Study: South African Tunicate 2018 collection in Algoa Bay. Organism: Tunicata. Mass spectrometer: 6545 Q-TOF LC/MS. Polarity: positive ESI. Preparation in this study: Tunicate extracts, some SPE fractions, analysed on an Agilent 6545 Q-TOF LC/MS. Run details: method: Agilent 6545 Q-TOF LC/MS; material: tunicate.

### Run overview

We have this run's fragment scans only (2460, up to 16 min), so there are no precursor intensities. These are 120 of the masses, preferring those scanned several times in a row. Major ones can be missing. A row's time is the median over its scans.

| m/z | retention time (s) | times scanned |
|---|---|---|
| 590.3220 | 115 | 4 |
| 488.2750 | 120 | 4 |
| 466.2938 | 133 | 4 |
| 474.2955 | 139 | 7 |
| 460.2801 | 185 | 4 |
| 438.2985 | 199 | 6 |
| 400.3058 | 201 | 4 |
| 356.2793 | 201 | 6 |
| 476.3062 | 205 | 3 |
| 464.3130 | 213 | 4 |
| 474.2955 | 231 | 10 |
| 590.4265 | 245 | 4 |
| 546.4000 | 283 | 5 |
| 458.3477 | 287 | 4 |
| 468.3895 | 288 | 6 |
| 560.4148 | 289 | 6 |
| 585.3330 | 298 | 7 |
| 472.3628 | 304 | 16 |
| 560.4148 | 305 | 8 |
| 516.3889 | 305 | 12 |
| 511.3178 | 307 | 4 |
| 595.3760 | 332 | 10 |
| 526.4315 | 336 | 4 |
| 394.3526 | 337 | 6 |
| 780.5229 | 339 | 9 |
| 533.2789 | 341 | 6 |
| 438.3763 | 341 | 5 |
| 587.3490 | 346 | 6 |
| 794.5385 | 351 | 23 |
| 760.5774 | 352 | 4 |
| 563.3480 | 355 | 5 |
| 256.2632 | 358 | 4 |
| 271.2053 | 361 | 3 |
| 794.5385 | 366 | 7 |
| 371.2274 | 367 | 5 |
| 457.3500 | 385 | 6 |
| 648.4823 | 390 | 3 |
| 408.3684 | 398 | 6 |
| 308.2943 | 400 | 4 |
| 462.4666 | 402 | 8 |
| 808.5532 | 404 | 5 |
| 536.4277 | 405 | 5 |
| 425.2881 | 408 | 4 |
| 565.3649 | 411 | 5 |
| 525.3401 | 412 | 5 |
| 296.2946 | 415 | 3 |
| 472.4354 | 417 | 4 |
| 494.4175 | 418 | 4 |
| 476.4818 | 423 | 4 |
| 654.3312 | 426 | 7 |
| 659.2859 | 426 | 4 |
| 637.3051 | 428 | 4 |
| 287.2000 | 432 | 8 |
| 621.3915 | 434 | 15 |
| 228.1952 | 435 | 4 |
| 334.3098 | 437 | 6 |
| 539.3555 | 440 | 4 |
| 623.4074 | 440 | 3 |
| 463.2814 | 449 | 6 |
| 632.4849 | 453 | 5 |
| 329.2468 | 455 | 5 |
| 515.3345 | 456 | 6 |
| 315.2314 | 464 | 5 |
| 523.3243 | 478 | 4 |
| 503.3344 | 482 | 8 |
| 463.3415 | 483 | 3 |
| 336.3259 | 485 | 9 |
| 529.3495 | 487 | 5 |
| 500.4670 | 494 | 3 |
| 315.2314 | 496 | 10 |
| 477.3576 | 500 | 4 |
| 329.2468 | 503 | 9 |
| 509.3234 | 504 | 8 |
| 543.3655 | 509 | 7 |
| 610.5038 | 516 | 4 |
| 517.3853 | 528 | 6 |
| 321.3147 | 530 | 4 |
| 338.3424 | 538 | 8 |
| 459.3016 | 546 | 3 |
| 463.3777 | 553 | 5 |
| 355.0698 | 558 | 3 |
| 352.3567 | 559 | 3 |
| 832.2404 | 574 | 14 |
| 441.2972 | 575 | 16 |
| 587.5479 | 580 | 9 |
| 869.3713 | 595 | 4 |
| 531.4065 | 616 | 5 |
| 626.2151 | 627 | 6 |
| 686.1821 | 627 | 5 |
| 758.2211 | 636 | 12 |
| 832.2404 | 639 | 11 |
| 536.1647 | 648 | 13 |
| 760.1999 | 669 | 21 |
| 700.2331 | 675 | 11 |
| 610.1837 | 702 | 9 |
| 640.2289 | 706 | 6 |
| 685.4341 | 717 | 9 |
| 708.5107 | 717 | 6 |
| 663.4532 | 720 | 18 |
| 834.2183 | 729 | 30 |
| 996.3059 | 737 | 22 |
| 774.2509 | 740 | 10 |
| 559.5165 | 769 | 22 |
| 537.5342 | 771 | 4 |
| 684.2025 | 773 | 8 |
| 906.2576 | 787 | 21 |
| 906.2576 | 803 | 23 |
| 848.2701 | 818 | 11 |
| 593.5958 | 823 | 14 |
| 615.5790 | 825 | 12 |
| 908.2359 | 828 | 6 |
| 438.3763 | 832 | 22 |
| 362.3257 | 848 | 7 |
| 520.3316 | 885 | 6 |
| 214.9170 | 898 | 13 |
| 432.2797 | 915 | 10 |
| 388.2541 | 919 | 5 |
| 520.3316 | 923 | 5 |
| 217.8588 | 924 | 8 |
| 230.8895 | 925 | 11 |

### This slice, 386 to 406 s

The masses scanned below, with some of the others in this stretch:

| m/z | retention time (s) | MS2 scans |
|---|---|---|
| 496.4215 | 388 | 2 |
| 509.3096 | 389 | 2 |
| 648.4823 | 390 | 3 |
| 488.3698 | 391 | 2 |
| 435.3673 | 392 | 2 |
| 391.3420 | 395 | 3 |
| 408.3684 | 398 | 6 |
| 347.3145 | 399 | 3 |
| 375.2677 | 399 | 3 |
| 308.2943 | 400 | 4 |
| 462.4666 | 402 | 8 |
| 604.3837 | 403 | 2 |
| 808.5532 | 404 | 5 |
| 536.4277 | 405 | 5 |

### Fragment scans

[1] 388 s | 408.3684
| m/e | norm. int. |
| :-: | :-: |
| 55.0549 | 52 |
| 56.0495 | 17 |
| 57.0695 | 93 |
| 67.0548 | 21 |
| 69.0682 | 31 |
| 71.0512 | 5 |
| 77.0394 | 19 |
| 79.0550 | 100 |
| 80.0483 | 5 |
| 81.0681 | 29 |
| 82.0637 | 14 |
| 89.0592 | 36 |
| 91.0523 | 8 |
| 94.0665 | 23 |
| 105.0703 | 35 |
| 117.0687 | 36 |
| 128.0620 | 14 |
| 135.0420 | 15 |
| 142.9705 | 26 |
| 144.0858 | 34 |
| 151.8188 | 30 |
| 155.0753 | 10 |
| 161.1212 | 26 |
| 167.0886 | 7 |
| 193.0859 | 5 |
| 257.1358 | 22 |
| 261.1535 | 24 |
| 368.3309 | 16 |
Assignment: C22H50NO5+; most likely C22H46O5 as [M+NH4]+. No structure assigned. This scan alone may not settle the call.
Ranked candidates for C22H46O5 [M+NH4]+:
  2-[2-[2-(2-tetradecoxyethoxy)ethoxy]ethoxy]ethanol, CCCCCCCCCCCCCCOCCOCCOCCOCCO: 0.25
  none of these: 0.75
Peak formulas, by exact mass:
  105.0703 = C8H9+
  79.0550 = C6H7+
  77.0394 = C6H5+
  67.0548 = C5H7+
  57.0695 = C4H9+
  55.0549 = C4H7+

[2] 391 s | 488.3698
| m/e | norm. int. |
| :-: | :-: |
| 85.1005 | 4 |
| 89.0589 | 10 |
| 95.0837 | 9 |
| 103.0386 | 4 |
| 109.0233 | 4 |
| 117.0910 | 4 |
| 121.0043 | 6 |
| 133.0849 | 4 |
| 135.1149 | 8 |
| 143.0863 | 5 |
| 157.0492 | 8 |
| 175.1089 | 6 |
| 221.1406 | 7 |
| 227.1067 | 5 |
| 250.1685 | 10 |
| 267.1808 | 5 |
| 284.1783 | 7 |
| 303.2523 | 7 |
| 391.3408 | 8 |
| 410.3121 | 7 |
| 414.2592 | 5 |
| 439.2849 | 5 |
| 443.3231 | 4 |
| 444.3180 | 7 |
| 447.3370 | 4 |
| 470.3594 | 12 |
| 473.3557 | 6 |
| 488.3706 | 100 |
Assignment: Losses from the precursor: H2O to 470.3594. Formula candidates: C25H50N3O6+, score 0.52. If right, neutral C25H49N3O6, [M+H]+. Assuming C25H50N3O6+: assigned product ions: 470.3594 C25H48N3O5+, 391.3408 C22H47O5+, 303.2523 C17H35O4+, 267.1808 C12H27O6+, 227.1067 C15H15O2+, 157.0492 C7H9O4+, 143.0863 C11H11+, 117.0910 C6H13O2+, 103.0386 C4H7O3+, 85.1005 C6H13+. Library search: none.

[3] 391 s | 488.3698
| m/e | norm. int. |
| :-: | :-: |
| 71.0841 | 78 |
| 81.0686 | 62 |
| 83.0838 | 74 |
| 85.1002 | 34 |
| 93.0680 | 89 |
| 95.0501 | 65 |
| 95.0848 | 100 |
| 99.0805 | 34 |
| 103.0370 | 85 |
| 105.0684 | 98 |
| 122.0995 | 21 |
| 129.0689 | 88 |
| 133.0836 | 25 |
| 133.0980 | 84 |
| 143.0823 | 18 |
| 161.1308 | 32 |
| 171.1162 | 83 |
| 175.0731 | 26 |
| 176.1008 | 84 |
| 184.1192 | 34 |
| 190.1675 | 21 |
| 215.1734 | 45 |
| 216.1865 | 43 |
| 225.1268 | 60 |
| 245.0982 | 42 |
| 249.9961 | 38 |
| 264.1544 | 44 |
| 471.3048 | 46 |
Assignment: Low-mass fragments fit 171.1162 C13H15+, 129.0689 C10H9+, 99.0805 C6H11O+, 95.0848 C7H11+, 85.1002 C6H13+. Formula: undetermined. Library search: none.

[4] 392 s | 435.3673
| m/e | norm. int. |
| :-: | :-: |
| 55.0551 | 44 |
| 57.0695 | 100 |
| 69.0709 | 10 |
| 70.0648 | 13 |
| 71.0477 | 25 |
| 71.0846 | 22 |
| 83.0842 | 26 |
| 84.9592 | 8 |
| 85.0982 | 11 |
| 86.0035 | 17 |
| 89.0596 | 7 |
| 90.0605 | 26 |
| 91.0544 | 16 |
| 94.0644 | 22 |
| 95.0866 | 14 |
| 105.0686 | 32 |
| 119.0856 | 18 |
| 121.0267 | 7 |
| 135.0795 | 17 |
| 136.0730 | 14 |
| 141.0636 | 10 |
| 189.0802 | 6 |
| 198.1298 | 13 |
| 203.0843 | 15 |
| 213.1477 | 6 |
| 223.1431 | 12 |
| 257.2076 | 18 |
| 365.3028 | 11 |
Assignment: Low-mass fragments fit 119.0856 C9H11+, 94.0644 C6H8N+, 91.0544 C7H7+, 89.0596 C4H9O2+, 71.0846 C5H11+, 70.0648 C4H8N+, 57.0695 C4H9+. Commonly read as 91.0544 (benzyl or tropylium), though other structures fit. Formula: undetermined. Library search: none.

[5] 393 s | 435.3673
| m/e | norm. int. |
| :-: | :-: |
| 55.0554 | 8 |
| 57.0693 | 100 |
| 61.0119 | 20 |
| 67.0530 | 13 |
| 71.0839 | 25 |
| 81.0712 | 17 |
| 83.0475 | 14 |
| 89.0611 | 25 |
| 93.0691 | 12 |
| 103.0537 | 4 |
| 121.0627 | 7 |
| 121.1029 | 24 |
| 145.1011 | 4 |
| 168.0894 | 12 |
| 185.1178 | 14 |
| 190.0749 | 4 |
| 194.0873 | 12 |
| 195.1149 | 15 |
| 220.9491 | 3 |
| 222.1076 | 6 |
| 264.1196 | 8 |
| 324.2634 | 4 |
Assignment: Tentative composition C24H51O6+. Another ion of the same compound would help confirm this.

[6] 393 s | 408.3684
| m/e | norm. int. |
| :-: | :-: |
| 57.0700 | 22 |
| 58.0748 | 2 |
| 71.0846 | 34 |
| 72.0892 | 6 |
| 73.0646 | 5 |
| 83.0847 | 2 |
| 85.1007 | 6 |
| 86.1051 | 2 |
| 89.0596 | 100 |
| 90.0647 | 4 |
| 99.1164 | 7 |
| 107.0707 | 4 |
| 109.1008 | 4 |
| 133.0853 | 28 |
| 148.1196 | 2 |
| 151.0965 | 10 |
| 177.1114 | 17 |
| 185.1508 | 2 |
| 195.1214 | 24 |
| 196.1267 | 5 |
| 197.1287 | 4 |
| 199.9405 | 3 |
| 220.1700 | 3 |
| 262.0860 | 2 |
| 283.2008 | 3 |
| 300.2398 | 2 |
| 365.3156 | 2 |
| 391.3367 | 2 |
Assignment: [M+NH4]+ of C22H46O5; a weak lead is 2-[2-[2-(2-tetradecoxyethoxy)ethoxy]ethoxy]ethanol, CCCCCCCCCCCCCCOCCOCCOCCOCCO or something close to it. Class: Organooxygen compounds.
Peak formulas, by exact mass:
  151.0965 = C6H15O4+
  99.1164 = C7H15+
  85.1007 = C6H13+
  73.0646 = C4H9O+
  71.0846 = C5H11+
  57.0700 = C4H9+

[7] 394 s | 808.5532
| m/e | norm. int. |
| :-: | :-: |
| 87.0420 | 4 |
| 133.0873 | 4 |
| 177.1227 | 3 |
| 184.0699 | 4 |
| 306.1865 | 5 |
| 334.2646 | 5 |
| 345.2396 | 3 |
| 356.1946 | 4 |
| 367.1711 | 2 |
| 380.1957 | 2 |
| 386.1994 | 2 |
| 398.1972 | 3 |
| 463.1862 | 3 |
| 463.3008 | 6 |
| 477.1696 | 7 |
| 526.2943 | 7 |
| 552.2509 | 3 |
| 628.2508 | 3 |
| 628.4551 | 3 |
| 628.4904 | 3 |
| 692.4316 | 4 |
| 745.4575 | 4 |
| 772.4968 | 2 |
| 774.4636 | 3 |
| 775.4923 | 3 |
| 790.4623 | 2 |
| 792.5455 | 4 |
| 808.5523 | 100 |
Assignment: Losses from the precursor: C6H12O6 to 628.4904. Formula: undetermined. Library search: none.

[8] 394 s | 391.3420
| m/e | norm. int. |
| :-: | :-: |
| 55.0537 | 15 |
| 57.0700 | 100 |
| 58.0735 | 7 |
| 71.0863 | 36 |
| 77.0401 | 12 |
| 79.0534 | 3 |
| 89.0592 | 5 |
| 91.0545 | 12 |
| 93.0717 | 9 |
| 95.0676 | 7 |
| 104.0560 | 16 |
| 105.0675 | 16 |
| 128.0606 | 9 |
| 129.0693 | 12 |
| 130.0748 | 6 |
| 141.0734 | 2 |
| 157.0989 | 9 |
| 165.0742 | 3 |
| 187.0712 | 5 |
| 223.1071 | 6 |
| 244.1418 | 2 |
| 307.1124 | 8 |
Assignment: Comes out with scan 6, and together they fit one molecule, C22H46O5, as [M+NH4]+ there and [M+H]+ here. So this ion is probably C22H47O5+.
Ranked candidates for C22H46O5 [M+H]+:
  2-[2-[2-(2-tetradecoxyethoxy)ethoxy]ethoxy]ethanol, CCCCCCCCCCCCCCOCCOCCOCCOCCO: 0.45
  none of these: 0.55
Peak formulas, by exact mass:
  91.0545 = C7H7+
  71.0863 = C5H11+
  57.0700 = C4H9+
  55.0537 = C4H7+

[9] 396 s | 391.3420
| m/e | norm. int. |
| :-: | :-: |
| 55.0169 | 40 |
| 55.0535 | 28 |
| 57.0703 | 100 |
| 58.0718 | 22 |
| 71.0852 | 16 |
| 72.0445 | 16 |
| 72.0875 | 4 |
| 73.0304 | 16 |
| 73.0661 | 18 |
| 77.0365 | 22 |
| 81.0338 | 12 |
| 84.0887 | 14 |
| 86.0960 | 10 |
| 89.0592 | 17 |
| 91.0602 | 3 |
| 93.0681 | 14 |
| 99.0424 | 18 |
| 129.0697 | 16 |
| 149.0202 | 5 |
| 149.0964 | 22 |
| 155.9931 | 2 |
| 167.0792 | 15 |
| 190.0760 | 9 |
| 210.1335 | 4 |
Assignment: Elutes with scan 6, and together they fit one molecule, C22H46O5, as [M+NH4]+ there and [M+H]+ here. So this ion is probably C22H47O5+.
Ranked candidates for C22H46O5 [M+H]+:
  2-[2-[2-(2-tetradecoxyethoxy)ethoxy]ethoxy]ethanol, CCCCCCCCCCCCCCOCCOCCOCCOCCO: 0.31
  none of these: 0.69
Peak formulas, by exact mass:
  149.0964 = C10H13O+
  81.0338 = C5H5O+
  71.0852 = C5H11+
  57.0703 = C4H9+
  55.0535 = C4H7+
  55.0169 = C3H3O+

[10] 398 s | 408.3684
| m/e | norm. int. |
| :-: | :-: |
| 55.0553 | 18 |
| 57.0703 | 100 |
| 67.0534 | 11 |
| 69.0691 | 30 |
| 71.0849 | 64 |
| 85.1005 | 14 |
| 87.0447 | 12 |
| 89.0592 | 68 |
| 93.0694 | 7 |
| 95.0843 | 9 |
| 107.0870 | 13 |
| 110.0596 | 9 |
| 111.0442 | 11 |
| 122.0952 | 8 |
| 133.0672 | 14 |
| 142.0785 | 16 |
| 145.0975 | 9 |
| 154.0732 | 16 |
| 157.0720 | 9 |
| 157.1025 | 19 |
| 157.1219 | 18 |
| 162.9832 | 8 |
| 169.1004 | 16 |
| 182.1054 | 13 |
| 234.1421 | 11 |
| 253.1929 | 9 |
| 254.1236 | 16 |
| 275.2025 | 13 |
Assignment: Tentative composition C22H50NO5+.
Ranked candidates for C22H46O5 [M+NH4]+:
  2-[2-[2-(2-tetradecoxyethoxy)ethoxy]ethoxy]ethanol, CCCCCCCCCCCCCCOCCOCCOCCOCCO: 0.37
  none of these: 0.63
Peak formulas, by exact mass:
  157.1219 = C9H17O2+
  111.0442 = C6H7O2+
  93.0694 = C7H9+
  87.0447 = C4H7O2+
  85.1005 = C6H13+
  71.0849 = C5H11+
  69.0691 = C5H9+
  67.0534 = C5H7+
  57.0703 = C4H9+

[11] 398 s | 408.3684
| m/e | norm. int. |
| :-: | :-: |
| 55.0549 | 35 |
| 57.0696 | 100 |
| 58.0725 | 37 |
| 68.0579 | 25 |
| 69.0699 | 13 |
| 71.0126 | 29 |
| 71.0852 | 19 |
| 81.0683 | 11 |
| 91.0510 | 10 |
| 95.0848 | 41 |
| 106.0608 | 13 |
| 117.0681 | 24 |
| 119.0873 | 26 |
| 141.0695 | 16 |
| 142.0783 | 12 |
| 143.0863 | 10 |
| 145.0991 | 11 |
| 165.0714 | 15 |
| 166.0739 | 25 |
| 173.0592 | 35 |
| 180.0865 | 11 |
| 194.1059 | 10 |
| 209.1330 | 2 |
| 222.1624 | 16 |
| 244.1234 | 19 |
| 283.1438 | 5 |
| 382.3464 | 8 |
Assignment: Composition C22H50NO5+; not identified further. This scan alone may not settle the call.

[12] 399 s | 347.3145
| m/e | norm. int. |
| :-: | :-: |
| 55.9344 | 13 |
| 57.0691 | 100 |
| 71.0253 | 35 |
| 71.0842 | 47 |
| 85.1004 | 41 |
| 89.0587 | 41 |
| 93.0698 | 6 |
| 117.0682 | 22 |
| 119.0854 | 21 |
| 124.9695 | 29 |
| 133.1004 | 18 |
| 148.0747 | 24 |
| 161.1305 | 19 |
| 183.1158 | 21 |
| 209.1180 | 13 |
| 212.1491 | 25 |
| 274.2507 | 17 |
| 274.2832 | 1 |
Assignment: C20H43O4+; most likely C20H42O4 as [M+H]+. No structure assigned.

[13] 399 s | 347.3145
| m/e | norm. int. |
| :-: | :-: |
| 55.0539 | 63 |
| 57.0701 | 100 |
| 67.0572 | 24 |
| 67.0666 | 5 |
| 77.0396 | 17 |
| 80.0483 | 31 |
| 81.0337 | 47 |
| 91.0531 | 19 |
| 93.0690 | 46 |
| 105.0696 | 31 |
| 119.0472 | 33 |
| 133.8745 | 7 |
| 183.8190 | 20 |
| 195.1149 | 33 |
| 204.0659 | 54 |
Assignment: C20H43O4+; most likely C20H42O4 as [M+H]+. No structure assigned. This scan alone may not settle the call.
Peak formulas, by exact mass:
  105.0696 = C8H9+
  93.0690 = C7H9+
  81.0337 = C5H5O+
  57.0701 = C4H9+
  55.0539 = C4H7+

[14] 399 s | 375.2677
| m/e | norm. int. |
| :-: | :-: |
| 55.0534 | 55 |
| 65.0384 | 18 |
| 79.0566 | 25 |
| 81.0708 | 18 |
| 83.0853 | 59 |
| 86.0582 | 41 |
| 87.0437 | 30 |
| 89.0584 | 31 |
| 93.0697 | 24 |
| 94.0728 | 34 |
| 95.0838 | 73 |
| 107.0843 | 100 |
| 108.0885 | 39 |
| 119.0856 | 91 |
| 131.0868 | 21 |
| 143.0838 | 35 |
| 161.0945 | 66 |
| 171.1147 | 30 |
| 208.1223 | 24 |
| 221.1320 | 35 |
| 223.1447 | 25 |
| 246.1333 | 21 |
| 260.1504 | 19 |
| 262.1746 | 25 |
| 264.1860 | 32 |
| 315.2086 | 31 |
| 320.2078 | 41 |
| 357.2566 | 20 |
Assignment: Losses from the precursor: H2O to 357.2566. Low-mass fragments fit 119.0856 C9H11+, 93.0697 C7H9+, 87.0437 C4H7O2+, 83.0853 C6H11+, 65.0384 C5H5+, 55.0534 C4H7+. Formula: undetermined. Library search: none.

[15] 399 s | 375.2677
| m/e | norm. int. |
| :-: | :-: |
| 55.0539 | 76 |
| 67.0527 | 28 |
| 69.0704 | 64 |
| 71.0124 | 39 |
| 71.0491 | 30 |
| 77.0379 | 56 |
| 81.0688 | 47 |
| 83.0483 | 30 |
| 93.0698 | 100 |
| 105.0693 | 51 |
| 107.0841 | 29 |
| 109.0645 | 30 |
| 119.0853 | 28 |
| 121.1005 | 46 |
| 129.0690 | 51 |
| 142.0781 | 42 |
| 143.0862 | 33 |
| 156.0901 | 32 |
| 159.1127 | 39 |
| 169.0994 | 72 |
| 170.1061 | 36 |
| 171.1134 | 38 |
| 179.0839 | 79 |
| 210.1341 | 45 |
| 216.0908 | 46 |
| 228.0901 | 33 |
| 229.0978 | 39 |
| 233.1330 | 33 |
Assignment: Low-mass fragments fit 143.0862 C11H11+, 129.0690 C10H9+, 121.1005 C9H13+, 119.0853 C9H11+, 105.0693 C8H9+, 93.0698 C7H9+, 77.0379 C6H5+, 71.0124 C3H3O2+, 69.0704 C5H9+, 55.0539 C4H7+. Formula: undetermined. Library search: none.

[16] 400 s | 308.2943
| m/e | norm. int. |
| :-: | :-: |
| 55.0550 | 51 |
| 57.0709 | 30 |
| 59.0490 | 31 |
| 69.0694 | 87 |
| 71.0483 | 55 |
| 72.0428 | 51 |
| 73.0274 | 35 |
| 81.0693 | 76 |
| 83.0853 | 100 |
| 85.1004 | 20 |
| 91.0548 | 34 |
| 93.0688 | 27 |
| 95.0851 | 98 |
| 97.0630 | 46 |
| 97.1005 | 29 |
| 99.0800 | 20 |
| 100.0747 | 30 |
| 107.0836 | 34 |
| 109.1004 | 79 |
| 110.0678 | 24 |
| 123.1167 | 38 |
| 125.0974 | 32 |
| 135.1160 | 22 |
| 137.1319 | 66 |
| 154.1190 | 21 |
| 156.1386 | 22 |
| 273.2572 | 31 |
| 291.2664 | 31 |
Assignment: Composition C20H38NO+; not identified further.
Peak formulas, by exact mass:
  273.2572 = C20H33+ loss of H2O + NH3
  156.1386 = C9H18NO+ loss of C11H20
  137.1319 = C10H17+ loss of C10H21NO
  135.1160 = C10H15+ loss of C10H23NO
  123.1167 = C9H15+ loss of C11H23NO
  109.1004 = C8H13+ loss of C12H25NO
  100.0747 = C5H10NO+
  99.0800 = C6H11O+
  97.1005 = C7H13+
  95.0851 = C7H11+
  93.0688 = C7H9+
  91.0548 = C7H7+
  85.1004 = C6H13+
  83.0853 = C6H11+
  81.0693 = C6H9+
  71.0483 = C4H7O+
  69.0694 = C5H9+
  59.0490 = C3H7O+
  55.0550 = C4H7+

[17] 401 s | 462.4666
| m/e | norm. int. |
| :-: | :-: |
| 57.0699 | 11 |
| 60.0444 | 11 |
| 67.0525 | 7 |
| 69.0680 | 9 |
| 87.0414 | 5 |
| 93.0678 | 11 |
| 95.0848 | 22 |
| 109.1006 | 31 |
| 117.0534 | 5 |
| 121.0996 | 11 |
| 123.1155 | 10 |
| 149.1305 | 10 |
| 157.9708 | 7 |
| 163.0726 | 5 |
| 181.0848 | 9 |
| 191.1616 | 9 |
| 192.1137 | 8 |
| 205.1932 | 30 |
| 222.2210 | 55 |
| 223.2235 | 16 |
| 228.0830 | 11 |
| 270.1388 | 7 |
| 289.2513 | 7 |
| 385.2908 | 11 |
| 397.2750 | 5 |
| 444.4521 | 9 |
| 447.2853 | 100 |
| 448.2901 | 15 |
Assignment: Tentative composition C31H60NO+. This scan alone may not settle the call.

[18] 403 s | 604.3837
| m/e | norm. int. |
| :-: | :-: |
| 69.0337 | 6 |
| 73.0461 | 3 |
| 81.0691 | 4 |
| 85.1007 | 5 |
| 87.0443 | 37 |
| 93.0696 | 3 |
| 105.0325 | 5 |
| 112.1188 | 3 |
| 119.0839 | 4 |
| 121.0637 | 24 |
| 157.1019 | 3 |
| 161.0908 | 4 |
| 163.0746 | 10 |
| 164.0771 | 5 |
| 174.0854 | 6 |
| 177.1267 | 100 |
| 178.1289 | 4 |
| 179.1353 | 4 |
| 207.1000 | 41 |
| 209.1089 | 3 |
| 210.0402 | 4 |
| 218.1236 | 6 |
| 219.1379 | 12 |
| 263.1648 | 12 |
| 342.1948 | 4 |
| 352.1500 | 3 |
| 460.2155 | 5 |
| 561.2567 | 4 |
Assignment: [M+NH4]+ of C34H50O8, probably Cc1cc(CCC(=O)OCCOCCOCCOC(=O)CCc2cc(C)c(O)c(C(C)(C)C)c2)cc(C(C)(C)C)c1O. Class: Benzene and substituted derivatives.
Ranked candidates for C34H50O8 [M+NH4]+:
  Cc1cc(CCC(=O)OCCOCCOCCOC(=O)CCc2cc(C)c(O)c(C(C)(C)C)c2)cc(C(C)(C)C)c1O: 0.81
  none of these: 0.19
Peak formulas, by exact mass:
  263.1648 = C16H23O3+
  219.1379 = C14H19O2+
  177.1267 = C12H17O+
  163.0746 = C10H11O2+
  105.0325 = C7H5O+
  87.0443 = C4H7O2+
  85.1007 = C6H13+
  81.0691 = C6H9+
  69.0337 = C4H5O+

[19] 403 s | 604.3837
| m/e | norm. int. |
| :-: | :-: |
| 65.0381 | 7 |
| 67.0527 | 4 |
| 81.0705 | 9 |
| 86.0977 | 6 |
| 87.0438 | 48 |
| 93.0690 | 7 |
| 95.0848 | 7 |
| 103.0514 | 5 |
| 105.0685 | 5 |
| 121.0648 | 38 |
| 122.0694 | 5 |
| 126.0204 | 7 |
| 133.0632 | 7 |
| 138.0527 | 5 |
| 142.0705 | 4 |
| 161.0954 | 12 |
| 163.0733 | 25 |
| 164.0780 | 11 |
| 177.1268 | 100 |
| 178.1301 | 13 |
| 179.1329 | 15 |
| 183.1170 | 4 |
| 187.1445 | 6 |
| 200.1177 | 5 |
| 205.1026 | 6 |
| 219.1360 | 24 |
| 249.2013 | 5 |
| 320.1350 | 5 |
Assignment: Tentatively Cc1cc(CCC(=O)OCCOCCOCCOC(=O)CCc2cc(C)c(O)c(C(C)(C)C)c2)cc(C(C)(C)C)c1O (C34H50O8, [M+NH4]+). Class: Benzene and substituted derivatives.
Ranked candidates for C34H50O8 [M+NH4]+:
  Cc1cc(CCC(=O)OCCOCCOCCOC(=O)CCc2cc(C)c(O)c(C(C)(C)C)c2)cc(C(C)(C)C)c1O: 0.68
  Cc1cc(CCC(=O)OCCOCCOCCOC(=O)CCc2cc(C)c(O)c(C(C)(C)C)c2)cc(CC(C)C)c1O: 0.03
  none of these: 0.29
Peak formulas, by exact mass:
  320.1350 = C13H22NO8+
  183.1170 = C14H15+
  177.1268 = C12H17O+
  161.0954 = C11H13O+
  121.0648 = C8H9O+
  95.0848 = C7H11+
  93.0690 = C7H9+
  87.0438 = C4H7O2+
  81.0705 = C6H9+
  65.0381 = C5H5+

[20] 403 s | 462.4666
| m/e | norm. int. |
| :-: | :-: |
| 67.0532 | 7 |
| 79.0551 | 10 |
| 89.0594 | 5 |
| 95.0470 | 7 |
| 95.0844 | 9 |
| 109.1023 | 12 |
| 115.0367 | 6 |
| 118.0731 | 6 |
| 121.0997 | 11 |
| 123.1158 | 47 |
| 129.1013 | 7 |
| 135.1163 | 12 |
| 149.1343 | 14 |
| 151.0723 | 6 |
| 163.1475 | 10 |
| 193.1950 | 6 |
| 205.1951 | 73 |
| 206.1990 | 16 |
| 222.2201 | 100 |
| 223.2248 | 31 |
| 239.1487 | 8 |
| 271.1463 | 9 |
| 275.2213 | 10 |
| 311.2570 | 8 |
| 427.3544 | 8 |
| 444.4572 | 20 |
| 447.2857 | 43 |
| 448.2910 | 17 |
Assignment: Tentative composition C31H60NO+. This scan alone may not settle the call.

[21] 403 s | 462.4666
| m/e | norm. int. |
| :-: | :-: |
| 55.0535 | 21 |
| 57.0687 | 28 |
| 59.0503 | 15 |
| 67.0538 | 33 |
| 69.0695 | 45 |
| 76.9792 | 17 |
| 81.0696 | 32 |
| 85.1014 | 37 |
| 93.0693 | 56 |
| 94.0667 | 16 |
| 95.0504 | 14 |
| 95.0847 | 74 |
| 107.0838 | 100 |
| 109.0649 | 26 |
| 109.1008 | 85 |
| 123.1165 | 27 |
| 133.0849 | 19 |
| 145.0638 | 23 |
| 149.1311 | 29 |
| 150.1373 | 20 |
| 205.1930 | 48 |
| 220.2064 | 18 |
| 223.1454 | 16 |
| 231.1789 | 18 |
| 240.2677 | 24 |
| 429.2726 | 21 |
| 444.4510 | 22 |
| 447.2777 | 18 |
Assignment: Tentative composition C31H60NO+. This scan alone may not settle the call.

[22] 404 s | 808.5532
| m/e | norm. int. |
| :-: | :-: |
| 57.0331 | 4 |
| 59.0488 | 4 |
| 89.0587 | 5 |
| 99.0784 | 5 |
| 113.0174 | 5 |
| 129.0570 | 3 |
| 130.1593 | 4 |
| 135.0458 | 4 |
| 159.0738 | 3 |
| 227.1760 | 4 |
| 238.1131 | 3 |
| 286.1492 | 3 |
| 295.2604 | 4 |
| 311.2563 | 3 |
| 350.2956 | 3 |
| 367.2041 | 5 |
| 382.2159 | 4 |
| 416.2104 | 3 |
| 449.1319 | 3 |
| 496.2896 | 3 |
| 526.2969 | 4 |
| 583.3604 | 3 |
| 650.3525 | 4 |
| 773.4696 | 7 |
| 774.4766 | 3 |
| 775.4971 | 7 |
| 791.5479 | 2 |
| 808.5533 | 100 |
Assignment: Low-mass fragments fit 130.1593 C8H20N+, 59.0488 C3H7O+, 57.0331 C3H5O+. Formula: undetermined. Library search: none.

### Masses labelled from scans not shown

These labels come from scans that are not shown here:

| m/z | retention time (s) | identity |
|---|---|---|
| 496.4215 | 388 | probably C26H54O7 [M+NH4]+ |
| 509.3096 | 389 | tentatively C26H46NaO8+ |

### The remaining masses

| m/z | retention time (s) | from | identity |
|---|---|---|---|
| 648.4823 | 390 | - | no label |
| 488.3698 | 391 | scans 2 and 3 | no label |
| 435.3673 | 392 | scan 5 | tentatively C24H51O6+ |
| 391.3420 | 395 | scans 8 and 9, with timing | probably [M+H]+ of the molecule that gives 408.3684 (C22H46O5), usually a lab contaminant |
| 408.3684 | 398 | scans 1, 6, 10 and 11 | tentatively 2-[2-[2-(2-tetradecoxyethoxy)ethoxy]ethoxy]ethanol or an isomer, C22H46O5 [M+NH4]+, usually a lab contaminant |
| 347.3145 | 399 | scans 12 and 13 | probably C20H42O4 [M+H]+ |
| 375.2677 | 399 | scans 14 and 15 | no label |
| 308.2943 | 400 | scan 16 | C20H38NO+ |
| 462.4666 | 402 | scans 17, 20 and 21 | tentatively C31H60NO+ |
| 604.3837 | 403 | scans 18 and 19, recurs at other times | likely Cc1cc(CCC(=O)OCCOCCOCCOC(=O)CCc2cc(C)c(O)c(C(C)(C)C)c2)cc(C(C)(C)C)c1O, C34H50O8 [M+NH4]+, usually a lab contaminant (perhaps background, or a peak's tail) |
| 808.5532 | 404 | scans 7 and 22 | no label |
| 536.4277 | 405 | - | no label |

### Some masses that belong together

- At 398 s, 2 masses probably come from one molecule, tentatively 2-[2-[2-(2-tetradecoxyethoxy)ethoxy]ethoxy]ethanol or an isomer (C22H46O5), usually a lab contaminant: 408.3684 [M+NH4]+ and 391.3420 [M+H]+.